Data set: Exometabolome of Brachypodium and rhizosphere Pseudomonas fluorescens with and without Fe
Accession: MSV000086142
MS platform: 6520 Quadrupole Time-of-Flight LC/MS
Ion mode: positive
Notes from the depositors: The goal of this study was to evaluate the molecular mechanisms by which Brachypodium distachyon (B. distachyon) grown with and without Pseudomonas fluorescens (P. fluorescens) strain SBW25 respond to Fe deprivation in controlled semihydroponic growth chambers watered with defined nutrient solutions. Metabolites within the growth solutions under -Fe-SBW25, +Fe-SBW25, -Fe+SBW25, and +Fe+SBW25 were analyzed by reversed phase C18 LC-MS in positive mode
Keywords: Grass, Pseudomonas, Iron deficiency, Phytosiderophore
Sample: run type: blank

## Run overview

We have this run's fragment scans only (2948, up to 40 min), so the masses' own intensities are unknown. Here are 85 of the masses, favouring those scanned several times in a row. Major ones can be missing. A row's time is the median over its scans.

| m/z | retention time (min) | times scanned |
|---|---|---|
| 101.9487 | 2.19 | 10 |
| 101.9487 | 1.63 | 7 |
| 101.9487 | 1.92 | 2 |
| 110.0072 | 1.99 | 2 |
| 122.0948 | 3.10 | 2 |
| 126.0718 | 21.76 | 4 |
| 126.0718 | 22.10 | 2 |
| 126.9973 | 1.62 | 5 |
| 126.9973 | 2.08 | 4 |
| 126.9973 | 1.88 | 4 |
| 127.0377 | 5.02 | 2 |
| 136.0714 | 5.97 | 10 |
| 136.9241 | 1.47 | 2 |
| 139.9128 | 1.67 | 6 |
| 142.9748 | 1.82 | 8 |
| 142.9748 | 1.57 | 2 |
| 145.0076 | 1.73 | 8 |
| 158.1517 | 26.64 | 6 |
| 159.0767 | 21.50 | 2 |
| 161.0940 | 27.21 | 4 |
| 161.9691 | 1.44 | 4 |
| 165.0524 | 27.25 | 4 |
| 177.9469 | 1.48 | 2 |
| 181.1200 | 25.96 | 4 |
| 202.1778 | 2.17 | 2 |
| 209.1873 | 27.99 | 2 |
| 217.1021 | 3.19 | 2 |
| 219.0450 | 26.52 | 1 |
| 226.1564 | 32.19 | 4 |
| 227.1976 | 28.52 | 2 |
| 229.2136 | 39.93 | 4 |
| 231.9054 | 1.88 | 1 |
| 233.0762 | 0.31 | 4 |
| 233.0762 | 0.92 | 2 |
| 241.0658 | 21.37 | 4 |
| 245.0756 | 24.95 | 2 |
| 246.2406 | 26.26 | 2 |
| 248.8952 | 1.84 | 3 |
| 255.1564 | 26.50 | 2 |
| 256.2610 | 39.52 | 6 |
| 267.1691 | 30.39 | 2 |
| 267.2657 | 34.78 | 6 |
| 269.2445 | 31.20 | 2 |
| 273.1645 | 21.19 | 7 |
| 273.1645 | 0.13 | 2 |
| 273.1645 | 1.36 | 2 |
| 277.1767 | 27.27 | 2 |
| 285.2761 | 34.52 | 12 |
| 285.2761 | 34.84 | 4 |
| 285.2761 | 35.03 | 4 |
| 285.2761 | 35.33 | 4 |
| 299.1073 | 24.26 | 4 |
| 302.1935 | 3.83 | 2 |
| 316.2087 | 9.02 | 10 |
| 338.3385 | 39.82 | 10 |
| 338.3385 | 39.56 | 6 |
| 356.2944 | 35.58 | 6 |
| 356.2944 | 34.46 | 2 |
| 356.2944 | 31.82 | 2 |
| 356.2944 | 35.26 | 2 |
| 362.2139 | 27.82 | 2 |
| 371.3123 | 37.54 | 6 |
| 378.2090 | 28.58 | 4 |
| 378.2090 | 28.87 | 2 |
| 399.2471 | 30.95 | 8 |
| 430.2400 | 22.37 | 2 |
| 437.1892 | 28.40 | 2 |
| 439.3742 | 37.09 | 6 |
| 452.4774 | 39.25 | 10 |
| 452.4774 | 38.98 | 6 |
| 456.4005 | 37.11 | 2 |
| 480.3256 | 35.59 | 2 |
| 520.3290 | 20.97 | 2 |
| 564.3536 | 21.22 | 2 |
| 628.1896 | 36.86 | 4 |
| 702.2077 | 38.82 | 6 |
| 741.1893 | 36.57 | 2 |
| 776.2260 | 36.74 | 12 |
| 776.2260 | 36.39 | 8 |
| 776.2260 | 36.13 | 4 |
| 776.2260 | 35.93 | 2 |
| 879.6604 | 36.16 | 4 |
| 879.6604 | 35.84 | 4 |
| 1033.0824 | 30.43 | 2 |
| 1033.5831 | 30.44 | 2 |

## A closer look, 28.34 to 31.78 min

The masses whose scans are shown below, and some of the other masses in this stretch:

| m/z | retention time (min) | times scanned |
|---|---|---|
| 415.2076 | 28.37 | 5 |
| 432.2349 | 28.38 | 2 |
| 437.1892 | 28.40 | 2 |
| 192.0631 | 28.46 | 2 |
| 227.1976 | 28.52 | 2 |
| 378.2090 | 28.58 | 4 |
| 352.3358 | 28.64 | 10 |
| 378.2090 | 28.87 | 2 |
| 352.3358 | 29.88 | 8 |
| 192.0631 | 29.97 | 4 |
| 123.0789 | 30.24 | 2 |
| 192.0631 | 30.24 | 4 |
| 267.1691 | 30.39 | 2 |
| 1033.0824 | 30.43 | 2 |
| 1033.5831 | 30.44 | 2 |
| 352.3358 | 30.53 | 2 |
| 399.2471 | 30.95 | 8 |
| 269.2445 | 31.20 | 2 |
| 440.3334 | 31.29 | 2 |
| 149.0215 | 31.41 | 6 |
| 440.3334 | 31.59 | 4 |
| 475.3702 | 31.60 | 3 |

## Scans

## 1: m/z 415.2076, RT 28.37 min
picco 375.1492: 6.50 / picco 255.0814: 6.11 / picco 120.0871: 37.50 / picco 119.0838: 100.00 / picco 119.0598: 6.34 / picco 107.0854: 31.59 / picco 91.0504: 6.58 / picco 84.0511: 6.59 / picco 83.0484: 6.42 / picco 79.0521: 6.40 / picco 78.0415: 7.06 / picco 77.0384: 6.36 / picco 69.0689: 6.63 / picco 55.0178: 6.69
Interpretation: Ion C24H31O6+, likely [M+H]+ of C24H30O6; structure open.
Fragment ions: 55.0178 C3H3O+ | 69.0689 C5H9+ | 77.0384 C6H5+ | 83.0484 C5H7O+ | 107.0854 C8H11+ | 119.0838 C9H11+

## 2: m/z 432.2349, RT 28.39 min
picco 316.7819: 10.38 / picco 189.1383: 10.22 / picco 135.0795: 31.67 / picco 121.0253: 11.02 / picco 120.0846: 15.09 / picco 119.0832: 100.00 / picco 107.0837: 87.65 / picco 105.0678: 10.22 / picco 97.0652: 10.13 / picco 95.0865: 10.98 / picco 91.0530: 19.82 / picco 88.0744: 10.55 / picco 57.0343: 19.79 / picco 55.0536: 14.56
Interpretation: Comes out with scan 1, and the two masses fit one molecule, C24H30O6, as [M+H]+ there and [M+NH4]+ here. So this ion is probably C24H34NO6+.

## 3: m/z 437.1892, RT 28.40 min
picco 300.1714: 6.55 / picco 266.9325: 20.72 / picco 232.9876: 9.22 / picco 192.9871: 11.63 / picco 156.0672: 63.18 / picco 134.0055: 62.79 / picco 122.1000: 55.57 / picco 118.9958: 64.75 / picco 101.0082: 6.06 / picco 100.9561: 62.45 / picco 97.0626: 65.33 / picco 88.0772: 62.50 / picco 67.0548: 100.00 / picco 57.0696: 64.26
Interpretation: Appears at about the same time as scan 1, and the two masses fit one molecule, C24H30O6, as [M+H]+ there and [M+Na]+ here. So this ion is probably C24H30NaO6+.

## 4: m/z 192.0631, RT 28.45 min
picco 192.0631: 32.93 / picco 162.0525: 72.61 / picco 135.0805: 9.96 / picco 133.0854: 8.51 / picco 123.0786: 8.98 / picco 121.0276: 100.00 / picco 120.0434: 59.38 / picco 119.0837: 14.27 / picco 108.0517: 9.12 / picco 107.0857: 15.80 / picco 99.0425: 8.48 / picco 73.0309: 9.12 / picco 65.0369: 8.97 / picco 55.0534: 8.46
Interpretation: Ion C10H10NO3+, likely [M+H]+ of C10H9NO3; structure open. A better scan would help confirm this.
Fragment ions: 55.0534 C4H7+ (C6H3NO3 lost) | 99.0425 C5H7O2+ (C5H3NO lost) | 120.0434 C7H6NO+ (C3H4O2 lost) | 121.0276 C7H5O2+ (C3H5NO lost) | 192.0631 precursor

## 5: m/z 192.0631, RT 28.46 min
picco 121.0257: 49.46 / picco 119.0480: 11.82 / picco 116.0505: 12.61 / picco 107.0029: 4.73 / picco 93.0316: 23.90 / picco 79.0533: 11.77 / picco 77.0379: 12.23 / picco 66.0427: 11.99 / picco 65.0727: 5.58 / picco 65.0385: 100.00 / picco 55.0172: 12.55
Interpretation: Best ion formula, uncertain: C10H10NO3+. A better scan would help confirm this.
Fragment ions: 55.0172 C3H3O+ (C7H7NO2 lost) | 65.0385 C5H5+ (C5H5NO3 lost) | 77.0379 C6H5+ (C4H5NO3 lost) | 79.0533 C6H7+ (C4H3NO3 lost) | 93.0316 C6H5O+ (C4H5NO2 lost) | 119.0480 C8H7O+ (C2H3NO2 lost)

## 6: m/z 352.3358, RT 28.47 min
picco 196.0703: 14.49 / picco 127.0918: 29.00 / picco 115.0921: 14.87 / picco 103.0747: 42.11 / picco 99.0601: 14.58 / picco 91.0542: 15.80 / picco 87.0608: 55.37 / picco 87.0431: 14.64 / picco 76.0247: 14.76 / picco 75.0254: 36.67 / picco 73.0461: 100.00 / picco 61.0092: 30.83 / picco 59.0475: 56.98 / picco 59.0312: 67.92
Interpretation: By mass alone: 91.0542 C7H7+, 87.0431 C4H7O2+. No confident formula. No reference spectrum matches.

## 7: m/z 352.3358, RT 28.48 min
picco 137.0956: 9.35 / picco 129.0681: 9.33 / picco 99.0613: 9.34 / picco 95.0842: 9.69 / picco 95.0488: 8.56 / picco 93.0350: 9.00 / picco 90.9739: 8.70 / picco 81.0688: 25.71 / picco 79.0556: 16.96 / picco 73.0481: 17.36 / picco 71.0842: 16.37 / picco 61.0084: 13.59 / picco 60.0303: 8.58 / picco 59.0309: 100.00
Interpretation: By mass alone: 137.0956 C9H13O+, 129.0681 C10H9+, 95.0842 C7H11+, 95.0488 C6H7O+, 81.0688 C6H9+, 71.0842 C5H11+. No confident formula. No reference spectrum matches.

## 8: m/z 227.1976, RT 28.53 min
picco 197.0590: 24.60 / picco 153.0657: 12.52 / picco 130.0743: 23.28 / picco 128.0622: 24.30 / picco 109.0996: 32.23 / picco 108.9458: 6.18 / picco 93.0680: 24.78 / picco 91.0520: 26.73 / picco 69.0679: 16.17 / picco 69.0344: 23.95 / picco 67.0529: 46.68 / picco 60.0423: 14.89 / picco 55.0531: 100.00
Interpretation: Ion C14H27O2+, likely [M+H]+ of C14H26O2; structure open. A better scan would help confirm this.
Fragment ions: 55.0531 C4H7+ (C10H20O2 lost) | 67.0529 C5H7+ (C9H20O2 lost) | 93.0680 C7H9+ | 109.0996 C8H13+ (C6H14O2 lost)

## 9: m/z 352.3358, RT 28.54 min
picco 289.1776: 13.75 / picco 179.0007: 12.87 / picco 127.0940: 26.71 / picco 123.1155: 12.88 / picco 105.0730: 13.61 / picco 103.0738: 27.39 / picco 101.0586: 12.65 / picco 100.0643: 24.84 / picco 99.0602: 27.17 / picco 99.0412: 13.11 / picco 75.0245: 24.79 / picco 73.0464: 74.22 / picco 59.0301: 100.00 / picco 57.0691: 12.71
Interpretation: By mass alone: 123.1155 C9H15+, 57.0691 C4H9+. No confident formula. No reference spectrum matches.

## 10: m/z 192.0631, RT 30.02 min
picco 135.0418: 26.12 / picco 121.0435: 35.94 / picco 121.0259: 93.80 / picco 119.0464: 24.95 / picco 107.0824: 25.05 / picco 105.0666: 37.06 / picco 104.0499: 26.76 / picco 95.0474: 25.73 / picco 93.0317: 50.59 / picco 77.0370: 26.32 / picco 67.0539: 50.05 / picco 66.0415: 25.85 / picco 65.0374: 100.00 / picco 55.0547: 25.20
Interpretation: Best ion formula, uncertain: C10H10NO3+. The call may need more than this one scan.
Fragment ions: 55.0547 C4H7+ (C6H3NO3 lost) | 65.0374 C5H5+ (C5H5NO3 lost) | 67.0539 C5H7+ (C5H3NO3 lost) | 77.0370 C6H5+ (C4H5NO3 lost) | 93.0317 C6H5O+ (C4H5NO2 lost) | 95.0474 C6H7O+ (C4H3NO2 lost)

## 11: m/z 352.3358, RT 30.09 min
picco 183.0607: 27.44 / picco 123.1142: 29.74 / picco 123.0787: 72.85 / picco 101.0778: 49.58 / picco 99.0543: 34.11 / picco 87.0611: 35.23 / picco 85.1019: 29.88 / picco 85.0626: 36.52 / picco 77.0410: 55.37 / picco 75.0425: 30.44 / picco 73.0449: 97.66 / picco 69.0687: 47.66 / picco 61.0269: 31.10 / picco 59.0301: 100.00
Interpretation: By mass alone: 99.0543 C4H7N2O+, 75.0425 C3H7O2+, 69.0687 C5H9+, 61.0269 C2H5O2+. No confident formula. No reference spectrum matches.

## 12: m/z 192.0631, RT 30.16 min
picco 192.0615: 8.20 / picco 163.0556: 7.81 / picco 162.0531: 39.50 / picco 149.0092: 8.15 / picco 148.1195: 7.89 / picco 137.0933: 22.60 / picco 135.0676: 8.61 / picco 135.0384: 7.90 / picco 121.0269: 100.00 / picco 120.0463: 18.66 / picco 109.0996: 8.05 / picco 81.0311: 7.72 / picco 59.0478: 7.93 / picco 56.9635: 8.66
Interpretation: Neutral losses: CH2O to 162.0531. Candidate ion formulas, none certain: C10H10NO3+ 0.70. Under C10H10NO3+: assigned product ions: 162.0531 C9H8NO2+, 121.0269 C7H5O2+. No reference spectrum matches.

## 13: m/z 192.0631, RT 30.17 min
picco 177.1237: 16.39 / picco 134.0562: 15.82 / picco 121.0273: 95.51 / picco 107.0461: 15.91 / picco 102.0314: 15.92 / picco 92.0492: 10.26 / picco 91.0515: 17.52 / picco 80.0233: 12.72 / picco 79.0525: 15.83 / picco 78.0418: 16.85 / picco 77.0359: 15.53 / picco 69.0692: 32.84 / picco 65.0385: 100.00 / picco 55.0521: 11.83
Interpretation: Best ion formula, uncertain: C10H10NO3+. The call may need more than this one scan.
Fragment ions: 65.0385 C5H5+ (C5H5NO3 lost) | 79.0525 C6H7+ (C4H3NO3 lost) | 92.0492 C6H6N+ (C4H4O3 lost) | 121.0273 C7H5O2+ (C3H5NO lost)

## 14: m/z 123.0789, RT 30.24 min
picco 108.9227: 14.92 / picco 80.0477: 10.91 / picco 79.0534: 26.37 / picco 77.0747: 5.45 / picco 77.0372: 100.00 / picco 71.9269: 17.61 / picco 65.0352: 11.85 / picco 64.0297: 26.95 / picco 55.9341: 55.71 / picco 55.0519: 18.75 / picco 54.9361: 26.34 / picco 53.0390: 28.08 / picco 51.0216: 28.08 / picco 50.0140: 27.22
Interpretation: Ion C8H11O+, likely [M+H]+ of C8H10O; structure open.
Fragment ions: 50.0140 C4H2+• | 51.0216 C4H3+ (C4H8O lost) | 53.0390 C4H5+ (C4H6O lost) | 64.0297 C5H4+• | 77.0372 C6H5+ (C2H6O lost) | 79.0534 C6H7+ (C2H4O lost)
Candidates for C8H10O [M+H]+, with the chance of each: 2,6-Xylenol, Cc1cccc(C)c1O: 0.09 | Ethyl phenyl ether, CCOc1ccccc1: 0.04 | not listed: 0.87

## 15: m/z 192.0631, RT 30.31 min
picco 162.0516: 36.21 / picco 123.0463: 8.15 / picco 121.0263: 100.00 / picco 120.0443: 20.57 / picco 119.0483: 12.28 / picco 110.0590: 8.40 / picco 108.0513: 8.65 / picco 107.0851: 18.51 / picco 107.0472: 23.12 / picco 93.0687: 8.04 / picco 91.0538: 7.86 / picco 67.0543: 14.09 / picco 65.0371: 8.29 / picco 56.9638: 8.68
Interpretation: Best ion formula, uncertain: C10H10NO3+. The call may need more than this one scan. Some main peaks are unassigned, so the spectrum may be mixed.

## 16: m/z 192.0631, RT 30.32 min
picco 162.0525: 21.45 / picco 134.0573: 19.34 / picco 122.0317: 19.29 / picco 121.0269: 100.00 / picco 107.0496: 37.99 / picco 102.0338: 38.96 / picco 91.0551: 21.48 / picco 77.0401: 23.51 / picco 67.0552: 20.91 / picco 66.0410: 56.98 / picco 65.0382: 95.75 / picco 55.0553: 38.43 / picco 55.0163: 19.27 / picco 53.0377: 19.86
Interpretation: Best ion formula, uncertain: C10H10NO3+. The call may need more than this one scan.

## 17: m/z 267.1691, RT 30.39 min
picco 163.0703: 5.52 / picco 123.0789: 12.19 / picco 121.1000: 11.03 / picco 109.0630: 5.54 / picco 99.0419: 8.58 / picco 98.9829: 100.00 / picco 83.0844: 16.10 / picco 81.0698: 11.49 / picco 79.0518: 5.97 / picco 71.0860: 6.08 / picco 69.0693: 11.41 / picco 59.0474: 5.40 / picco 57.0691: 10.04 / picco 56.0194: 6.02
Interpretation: Ion C12H28O4P+, likely [M+H]+ of C12H27O4P; structure open.
Fragment ions: 57.0691 C4H9+ | 69.0693 C5H9+ | 71.0860 C5H11+ (C7H17O4P lost) | 81.0698 C6H9+ | 83.0844 C6H11+ | 98.9829 H4O4P+ (C12H24 lost) | 109.0630 C7H9O+ | 121.1000 C9H13+ | 123.0789 C8H11O+
Candidates for C12H27O4P [M+H]+, with the chance of each: Tributyl phosphate, CCCCOP(=O)(OCCCC)OCCCC: 0.13 | Dodecyl dihydrogen phosphate, CCCCCCCCCCCCOP(=O)(O)O: 0.05 | not listed: 0.82

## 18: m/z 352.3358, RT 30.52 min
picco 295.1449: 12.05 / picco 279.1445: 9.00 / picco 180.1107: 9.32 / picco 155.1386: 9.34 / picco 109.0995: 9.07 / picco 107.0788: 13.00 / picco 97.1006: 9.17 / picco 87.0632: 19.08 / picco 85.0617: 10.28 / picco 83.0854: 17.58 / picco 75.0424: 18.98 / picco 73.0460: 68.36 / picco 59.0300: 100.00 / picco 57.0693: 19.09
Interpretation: By mass alone: 97.1006 C7H13+, 83.0854 C6H11+, 75.0424 C3H7O2+, 57.0693 C4H9+. No confident formula. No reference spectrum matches.

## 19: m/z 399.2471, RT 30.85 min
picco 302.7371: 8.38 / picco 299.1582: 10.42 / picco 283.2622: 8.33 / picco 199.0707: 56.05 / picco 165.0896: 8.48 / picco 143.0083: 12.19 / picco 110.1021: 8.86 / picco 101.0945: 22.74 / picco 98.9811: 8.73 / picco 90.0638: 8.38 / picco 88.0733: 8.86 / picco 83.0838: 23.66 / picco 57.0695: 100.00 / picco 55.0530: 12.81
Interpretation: [M+H]+ of C18H39O7P, probably Tri(butoxyethyl)phosphate, CCCCOCCOP(=O)(OCCOCCCC)OCCOCCCC. Likely class: Organic phosphoric acids and derivatives.
Fragment ions: 55.0530 C4H7+ | 57.0695 C4H9+ from *CCCC | 83.0838 C6H11+ | 101.0945 C6H13O+ from *CCOCCCC | 143.0083 C2H8O5P+ | 165.0896 C10H13O2+ | 199.0707 C6H16O5P+ | 299.1582 C12H28O6P+ from *OP(=O)(OCCOCCCC)OCCOCCCC
Candidates for C18H39O7P [M+H]+, with the chance of each: Tri(butoxyethyl)phosphate, CCCCOCCOP(=O)(OCCOCCCC)OCCOCCCC: 0.80 | tris[2-(2-methylpropoxy)ethyl] phosphate, CC(C)COCCOP(=O)(OCCOCC(C)C)OCCOCC(C)C: 0.04 | not listed: 0.16

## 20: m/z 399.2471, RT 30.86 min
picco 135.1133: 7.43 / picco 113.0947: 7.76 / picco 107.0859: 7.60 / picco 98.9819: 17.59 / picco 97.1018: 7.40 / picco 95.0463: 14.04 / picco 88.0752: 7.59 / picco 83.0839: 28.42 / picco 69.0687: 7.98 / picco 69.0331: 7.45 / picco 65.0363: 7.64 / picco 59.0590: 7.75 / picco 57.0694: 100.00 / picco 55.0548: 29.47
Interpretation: Tentatively Tri(butoxyethyl)phosphate, CCCCOCCOP(=O)(OCCOCCCC)OCCOCCCC (C18H39O7P, [M+H]+). Likely class: Organic phosphoric acids and derivatives.
Fragment ions: 55.0548 C4H7+ | 57.0694 C4H9+ | 69.0331 C4H5O+ | 69.0687 C5H9+ | 83.0839 C6H11+ | 113.0947 C7H13O+
Candidates for C18H39O7P [M+H]+, with the chance of each: Tri(butoxyethyl)phosphate, CCCCOCCOP(=O)(OCCOCCCC)OCCOCCCC: 0.54 | tris[2-[(2-methylpropan-2-yl)oxy]ethyl] phosphate, CC(C)(C)OCCOP(=O)(OCCOC(C)(C)C)OCCOC(C)(C)C: 0.05 | not listed: 0.41

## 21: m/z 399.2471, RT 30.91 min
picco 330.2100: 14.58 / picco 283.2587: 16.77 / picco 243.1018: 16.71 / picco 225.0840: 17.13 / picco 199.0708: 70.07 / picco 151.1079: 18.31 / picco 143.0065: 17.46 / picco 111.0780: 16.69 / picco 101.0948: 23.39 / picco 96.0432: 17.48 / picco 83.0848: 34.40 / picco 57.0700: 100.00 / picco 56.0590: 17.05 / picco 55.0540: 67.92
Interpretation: Tentatively Tri(butoxyethyl)phosphate, CCCCOCCOP(=O)(OCCOCCCC)OCCOCCCC (C18H39O7P, [M+H]+). Likely class: Organic phosphoric acids and derivatives. A better scan would help confirm this.
Fragment ions: 55.0540 C4H7+ | 57.0700 C4H9+ | 83.0848 C6H11+ | 101.0948 C6H13O+ | 199.0708 C6H16O5P+
Candidates for C18H39O7P [M+H]+, with the chance of each: Tri(butoxyethyl)phosphate, CCCCOCCOP(=O)(OCCOCCCC)OCCOCCCC: 0.51 | tris[2-(2-methylpropoxy)ethyl] phosphate, CC(C)COCCOP(=O)(OCCOCC(C)C)OCCOCC(C)C: 0.04 | tris(2-butan-2-yloxyethyl) phosphate, CCC(C)OCCOP(=O)(OCCOC(C)CC)OCCOC(C)CC: 0.04 | not listed: 0.41

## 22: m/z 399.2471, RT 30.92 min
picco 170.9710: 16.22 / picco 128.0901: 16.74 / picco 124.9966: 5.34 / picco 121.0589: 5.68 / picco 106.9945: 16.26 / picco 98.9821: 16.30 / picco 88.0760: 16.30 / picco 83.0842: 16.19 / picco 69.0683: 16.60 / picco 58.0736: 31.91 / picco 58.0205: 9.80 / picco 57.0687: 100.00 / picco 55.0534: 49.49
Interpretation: Tentatively Tri(butoxyethyl)phosphate, CCCCOCCOP(=O)(OCCOCCCC)OCCOCCCC (C18H39O7P, [M+H]+). A better scan would help confirm this.
Fragment ions: 55.0534 C4H7+ | 57.0687 C4H9+ | 69.0683 C5H9+ | 83.0842 C6H11+
Candidates for C18H39O7P [M+H]+, with the chance of each: Tri(butoxyethyl)phosphate, CCCCOCCOP(=O)(OCCOCCCC)OCCOCCCC: 0.58 | tris[2-(2-methylpropoxy)ethyl] phosphate, CC(C)COCCOP(=O)(OCCOCC(C)C)OCCOCC(C)C: 0.08 | tris(2-butan-2-yloxyethyl) phosphate, CCC(C)OCCOP(=O)(OCCOC(C)CC)OCCOC(C)CC: 0.06 | not listed: 0.28

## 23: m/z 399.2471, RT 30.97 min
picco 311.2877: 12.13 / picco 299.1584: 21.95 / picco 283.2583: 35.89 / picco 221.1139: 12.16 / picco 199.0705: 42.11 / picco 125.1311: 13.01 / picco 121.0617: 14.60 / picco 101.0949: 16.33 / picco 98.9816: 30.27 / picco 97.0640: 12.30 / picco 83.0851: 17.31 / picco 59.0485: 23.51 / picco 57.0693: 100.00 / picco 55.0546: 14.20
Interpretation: Tentatively Tri(butoxyethyl)phosphate, CCCCOCCOP(=O)(OCCOCCCC)OCCOCCCC (C18H39O7P, [M+H]+). Likely class: Organic phosphoric acids and derivatives.
Fragment ions: 55.0546 C4H7+ | 57.0693 C4H9+ | 59.0485 C3H7O+ | 83.0851 C6H11+ | 97.0640 C6H9O+ | 101.0949 C6H13O+ | 125.1311 C9H17+ | 199.0705 C6H16O5P+ | 299.1584 C12H28O6P+ (C6H12O lost)
Candidates for C18H39O7P [M+H]+, with the chance of each: Tri(butoxyethyl)phosphate, CCCCOCCOP(=O)(OCCOCCCC)OCCOCCCC: 0.62 | tris[2-(2-methylpropoxy)ethyl] phosphate, CC(C)COCCOP(=O)(OCCOCC(C)C)OCCOCC(C)C: 0.05 | tris(4-ethoxybutyl) phosphate, CCOCCCCOP(=O)(OCCCCOCC)OCCCCOCC: 0.03 | not listed: 0.30

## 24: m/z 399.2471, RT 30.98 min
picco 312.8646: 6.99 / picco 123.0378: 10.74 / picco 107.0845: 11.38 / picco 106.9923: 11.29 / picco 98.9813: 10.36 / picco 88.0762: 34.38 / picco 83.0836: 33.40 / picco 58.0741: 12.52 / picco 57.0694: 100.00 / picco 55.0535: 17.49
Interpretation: Tentatively Tri(butoxyethyl)phosphate, CCCCOCCOP(=O)(OCCOCCCC)OCCOCCCC (C18H39O7P, [M+H]+). A better scan would help confirm this.
Fragment ions: 55.0535 C4H7+ | 57.0694 C4H9+ | 107.0845 C8H11+
Candidates for C18H39O7P [M+H]+, with the chance of each: Tri(butoxyethyl)phosphate, CCCCOCCOP(=O)(OCCOCCCC)OCCOCCCC: 0.58 | tris[2-(2-methylpropoxy)ethyl] phosphate, CC(C)COCCOP(=O)(OCCOCC(C)C)OCCOCC(C)C: 0.04 | tris(4-ethoxybutyl) phosphate, CCOCCCCOP(=O)(OCCCCOCC)OCCCCOCC: 0.03 | not listed: 0.35

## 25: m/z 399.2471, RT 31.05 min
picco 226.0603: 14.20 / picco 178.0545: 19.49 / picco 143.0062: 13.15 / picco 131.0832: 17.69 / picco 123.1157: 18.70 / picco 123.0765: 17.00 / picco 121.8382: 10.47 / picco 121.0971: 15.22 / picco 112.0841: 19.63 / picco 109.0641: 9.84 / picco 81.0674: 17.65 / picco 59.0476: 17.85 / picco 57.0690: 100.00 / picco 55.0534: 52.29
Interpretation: Tentatively Tri(butoxyethyl)phosphate, CCCCOCCOP(=O)(OCCOCCCC)OCCOCCCC (C18H39O7P, [M+H]+). A better scan would help confirm this.
Fragment ions: 55.0534 C4H7+ | 57.0690 C4H9+ | 109.0641 C7H9O+ | 123.1157 C9H15+
Candidates for C18H39O7P [M+H]+, with the chance of each: Tri(butoxyethyl)phosphate, CCCCOCCOP(=O)(OCCOCCCC)OCCOCCCC: 0.58 | tris[2-(2-methylpropoxy)ethyl] phosphate, CC(C)COCCOP(=O)(OCCOCC(C)C)OCCOCC(C)C: 0.05 | not listed: 0.37

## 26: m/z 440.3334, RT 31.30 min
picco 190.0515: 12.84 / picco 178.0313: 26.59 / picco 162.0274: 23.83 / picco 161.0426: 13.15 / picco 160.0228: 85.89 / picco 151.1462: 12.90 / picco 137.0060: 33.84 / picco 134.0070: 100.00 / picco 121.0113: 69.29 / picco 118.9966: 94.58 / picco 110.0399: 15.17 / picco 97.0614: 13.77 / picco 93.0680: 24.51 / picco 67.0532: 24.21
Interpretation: Best ion formula, uncertain: C25H46NO5+.
Fragment ions: 67.0532 C5H7+ | 93.0680 C7H9+ | 118.9966 C3H3O5+ | 121.0113 C3H5O5+ | 151.1462 C11H19+ | 160.0228 C5H6NO5+ | 161.0426 C6H9O5+

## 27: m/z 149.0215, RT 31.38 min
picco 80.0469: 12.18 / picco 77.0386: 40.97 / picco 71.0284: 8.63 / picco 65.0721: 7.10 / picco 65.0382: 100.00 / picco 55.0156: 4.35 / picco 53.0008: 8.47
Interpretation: Best ion formula, uncertain: C8H5O3+.
Fragment ions: 53.0008 C3HO+ (C5H4O2 lost) | 65.0382 C5H5+ (C3O3 lost) | 77.0386 C6H5+ (C2O3 lost)

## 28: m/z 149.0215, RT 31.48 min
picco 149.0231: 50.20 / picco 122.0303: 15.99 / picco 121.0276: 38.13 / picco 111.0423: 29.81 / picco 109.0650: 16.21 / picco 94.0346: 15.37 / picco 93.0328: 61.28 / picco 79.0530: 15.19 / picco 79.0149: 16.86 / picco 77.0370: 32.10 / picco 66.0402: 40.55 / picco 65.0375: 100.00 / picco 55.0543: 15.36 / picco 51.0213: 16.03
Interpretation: Composition C8H5O3+; not identified further.

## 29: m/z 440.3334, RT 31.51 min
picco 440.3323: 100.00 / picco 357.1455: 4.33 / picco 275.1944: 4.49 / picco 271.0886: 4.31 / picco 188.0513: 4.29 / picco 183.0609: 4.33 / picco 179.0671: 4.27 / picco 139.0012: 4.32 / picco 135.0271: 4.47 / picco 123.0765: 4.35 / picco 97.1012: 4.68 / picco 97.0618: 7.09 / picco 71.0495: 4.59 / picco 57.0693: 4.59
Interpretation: By mass alone: 97.1012 C7H13+, 71.0495 C4H7O+, 57.0693 C4H9+. No confident formula. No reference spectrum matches.

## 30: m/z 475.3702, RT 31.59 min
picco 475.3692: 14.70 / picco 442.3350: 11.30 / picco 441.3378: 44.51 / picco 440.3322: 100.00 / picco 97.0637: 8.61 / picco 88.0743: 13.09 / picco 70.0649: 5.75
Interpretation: Neutral losses: H2O + NH3 to 440.3322. By mass alone: 88.0743 C4H10NO+, 70.0649 C4H8N+. No confident formula. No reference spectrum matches.

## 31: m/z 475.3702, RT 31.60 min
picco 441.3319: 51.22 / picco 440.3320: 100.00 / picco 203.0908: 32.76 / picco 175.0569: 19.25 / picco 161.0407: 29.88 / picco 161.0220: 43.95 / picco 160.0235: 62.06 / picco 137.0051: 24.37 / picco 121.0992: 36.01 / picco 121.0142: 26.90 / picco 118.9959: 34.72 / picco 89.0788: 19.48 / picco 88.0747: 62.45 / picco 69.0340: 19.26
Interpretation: Neutral losses: H2O + NH3 to 440.3320. By mass alone: 88.0747 C4H10NO+. No confident formula. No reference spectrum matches.

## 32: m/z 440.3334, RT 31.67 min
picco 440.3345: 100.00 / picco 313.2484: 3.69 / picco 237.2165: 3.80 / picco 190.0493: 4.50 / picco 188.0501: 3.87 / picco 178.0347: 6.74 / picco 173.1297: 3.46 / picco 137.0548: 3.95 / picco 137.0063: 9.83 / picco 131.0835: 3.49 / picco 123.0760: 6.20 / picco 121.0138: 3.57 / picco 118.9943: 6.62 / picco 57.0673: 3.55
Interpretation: No confident formula. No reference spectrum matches.

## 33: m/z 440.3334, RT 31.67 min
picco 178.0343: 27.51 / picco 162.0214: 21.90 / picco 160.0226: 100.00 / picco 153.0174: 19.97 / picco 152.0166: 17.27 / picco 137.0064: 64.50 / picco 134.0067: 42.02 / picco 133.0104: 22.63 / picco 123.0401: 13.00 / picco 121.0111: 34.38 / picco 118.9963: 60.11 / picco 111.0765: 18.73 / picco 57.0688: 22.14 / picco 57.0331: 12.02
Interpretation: Best ion formula, uncertain: C25H46NO5+.

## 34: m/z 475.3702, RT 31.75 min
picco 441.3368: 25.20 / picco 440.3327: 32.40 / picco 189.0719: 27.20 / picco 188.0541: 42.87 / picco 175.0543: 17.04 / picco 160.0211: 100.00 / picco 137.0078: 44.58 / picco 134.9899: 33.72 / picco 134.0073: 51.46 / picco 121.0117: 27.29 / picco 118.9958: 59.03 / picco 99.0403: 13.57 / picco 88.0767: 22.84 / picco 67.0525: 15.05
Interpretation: Neutral losses: H2O + NH3 to 440.3327. No confident formula. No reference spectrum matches.

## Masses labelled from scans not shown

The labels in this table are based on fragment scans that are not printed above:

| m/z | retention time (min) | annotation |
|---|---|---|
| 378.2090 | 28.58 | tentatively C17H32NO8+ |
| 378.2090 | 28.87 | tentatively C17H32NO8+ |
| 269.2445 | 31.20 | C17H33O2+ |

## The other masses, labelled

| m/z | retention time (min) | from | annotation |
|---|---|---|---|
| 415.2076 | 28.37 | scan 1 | probably C24H30O6 [M+H]+ |
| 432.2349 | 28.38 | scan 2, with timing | probably [M+NH4]+ of the molecule that gives 415.2076 (C24H30O6) |
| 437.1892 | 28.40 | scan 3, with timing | probably [M+Na]+ of the molecule that gives 415.2076 (C24H30O6) |
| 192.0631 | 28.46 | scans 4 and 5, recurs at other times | probably C10H9NO3 [M+H]+ (perhaps background, or a peak's tail) |
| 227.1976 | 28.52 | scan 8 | probably C14H26O2 [M+H]+ |
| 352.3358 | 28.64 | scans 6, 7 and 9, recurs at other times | not assigned (perhaps background, or a peak's tail) |
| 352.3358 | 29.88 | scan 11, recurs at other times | not assigned (perhaps background, or a peak's tail) |
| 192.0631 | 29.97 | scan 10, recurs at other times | tentatively C10H10NO3+ (perhaps background, or a peak's tail) |
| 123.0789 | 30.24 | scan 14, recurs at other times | probably C8H10O [M+H]+ (perhaps background, or a peak's tail) |
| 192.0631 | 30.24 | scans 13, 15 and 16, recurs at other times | tentatively C10H10NO3+ (perhaps background, or a peak's tail) |
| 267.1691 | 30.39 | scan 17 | probably C12H27O4P [M+H]+ |
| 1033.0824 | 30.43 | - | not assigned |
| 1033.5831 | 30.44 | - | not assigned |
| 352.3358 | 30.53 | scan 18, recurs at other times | not assigned (perhaps background, or a peak's tail) |
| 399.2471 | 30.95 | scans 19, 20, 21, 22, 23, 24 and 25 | likely Tri(butoxyethyl)phosphate, C18H39O7P [M+H]+, usually a lab contaminant |
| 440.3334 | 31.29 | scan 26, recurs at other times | tentatively C25H46NO5+ (perhaps background, or a peak's tail) |
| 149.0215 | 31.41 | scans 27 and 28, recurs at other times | tentatively C8H5O3+ (perhaps background, or a peak's tail) |
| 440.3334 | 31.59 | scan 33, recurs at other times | tentatively C25H46NO5+ (perhaps background, or a peak's tail) |
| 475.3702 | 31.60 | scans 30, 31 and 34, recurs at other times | not assigned (perhaps background, or a peak's tail) |

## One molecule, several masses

- At 28.37 min, 3 masses probably come from one molecule, C24H30O6: 415.2076 [M+H]+, 437.1892 [M+Na]+ and 432.2349 [M+NH4]+.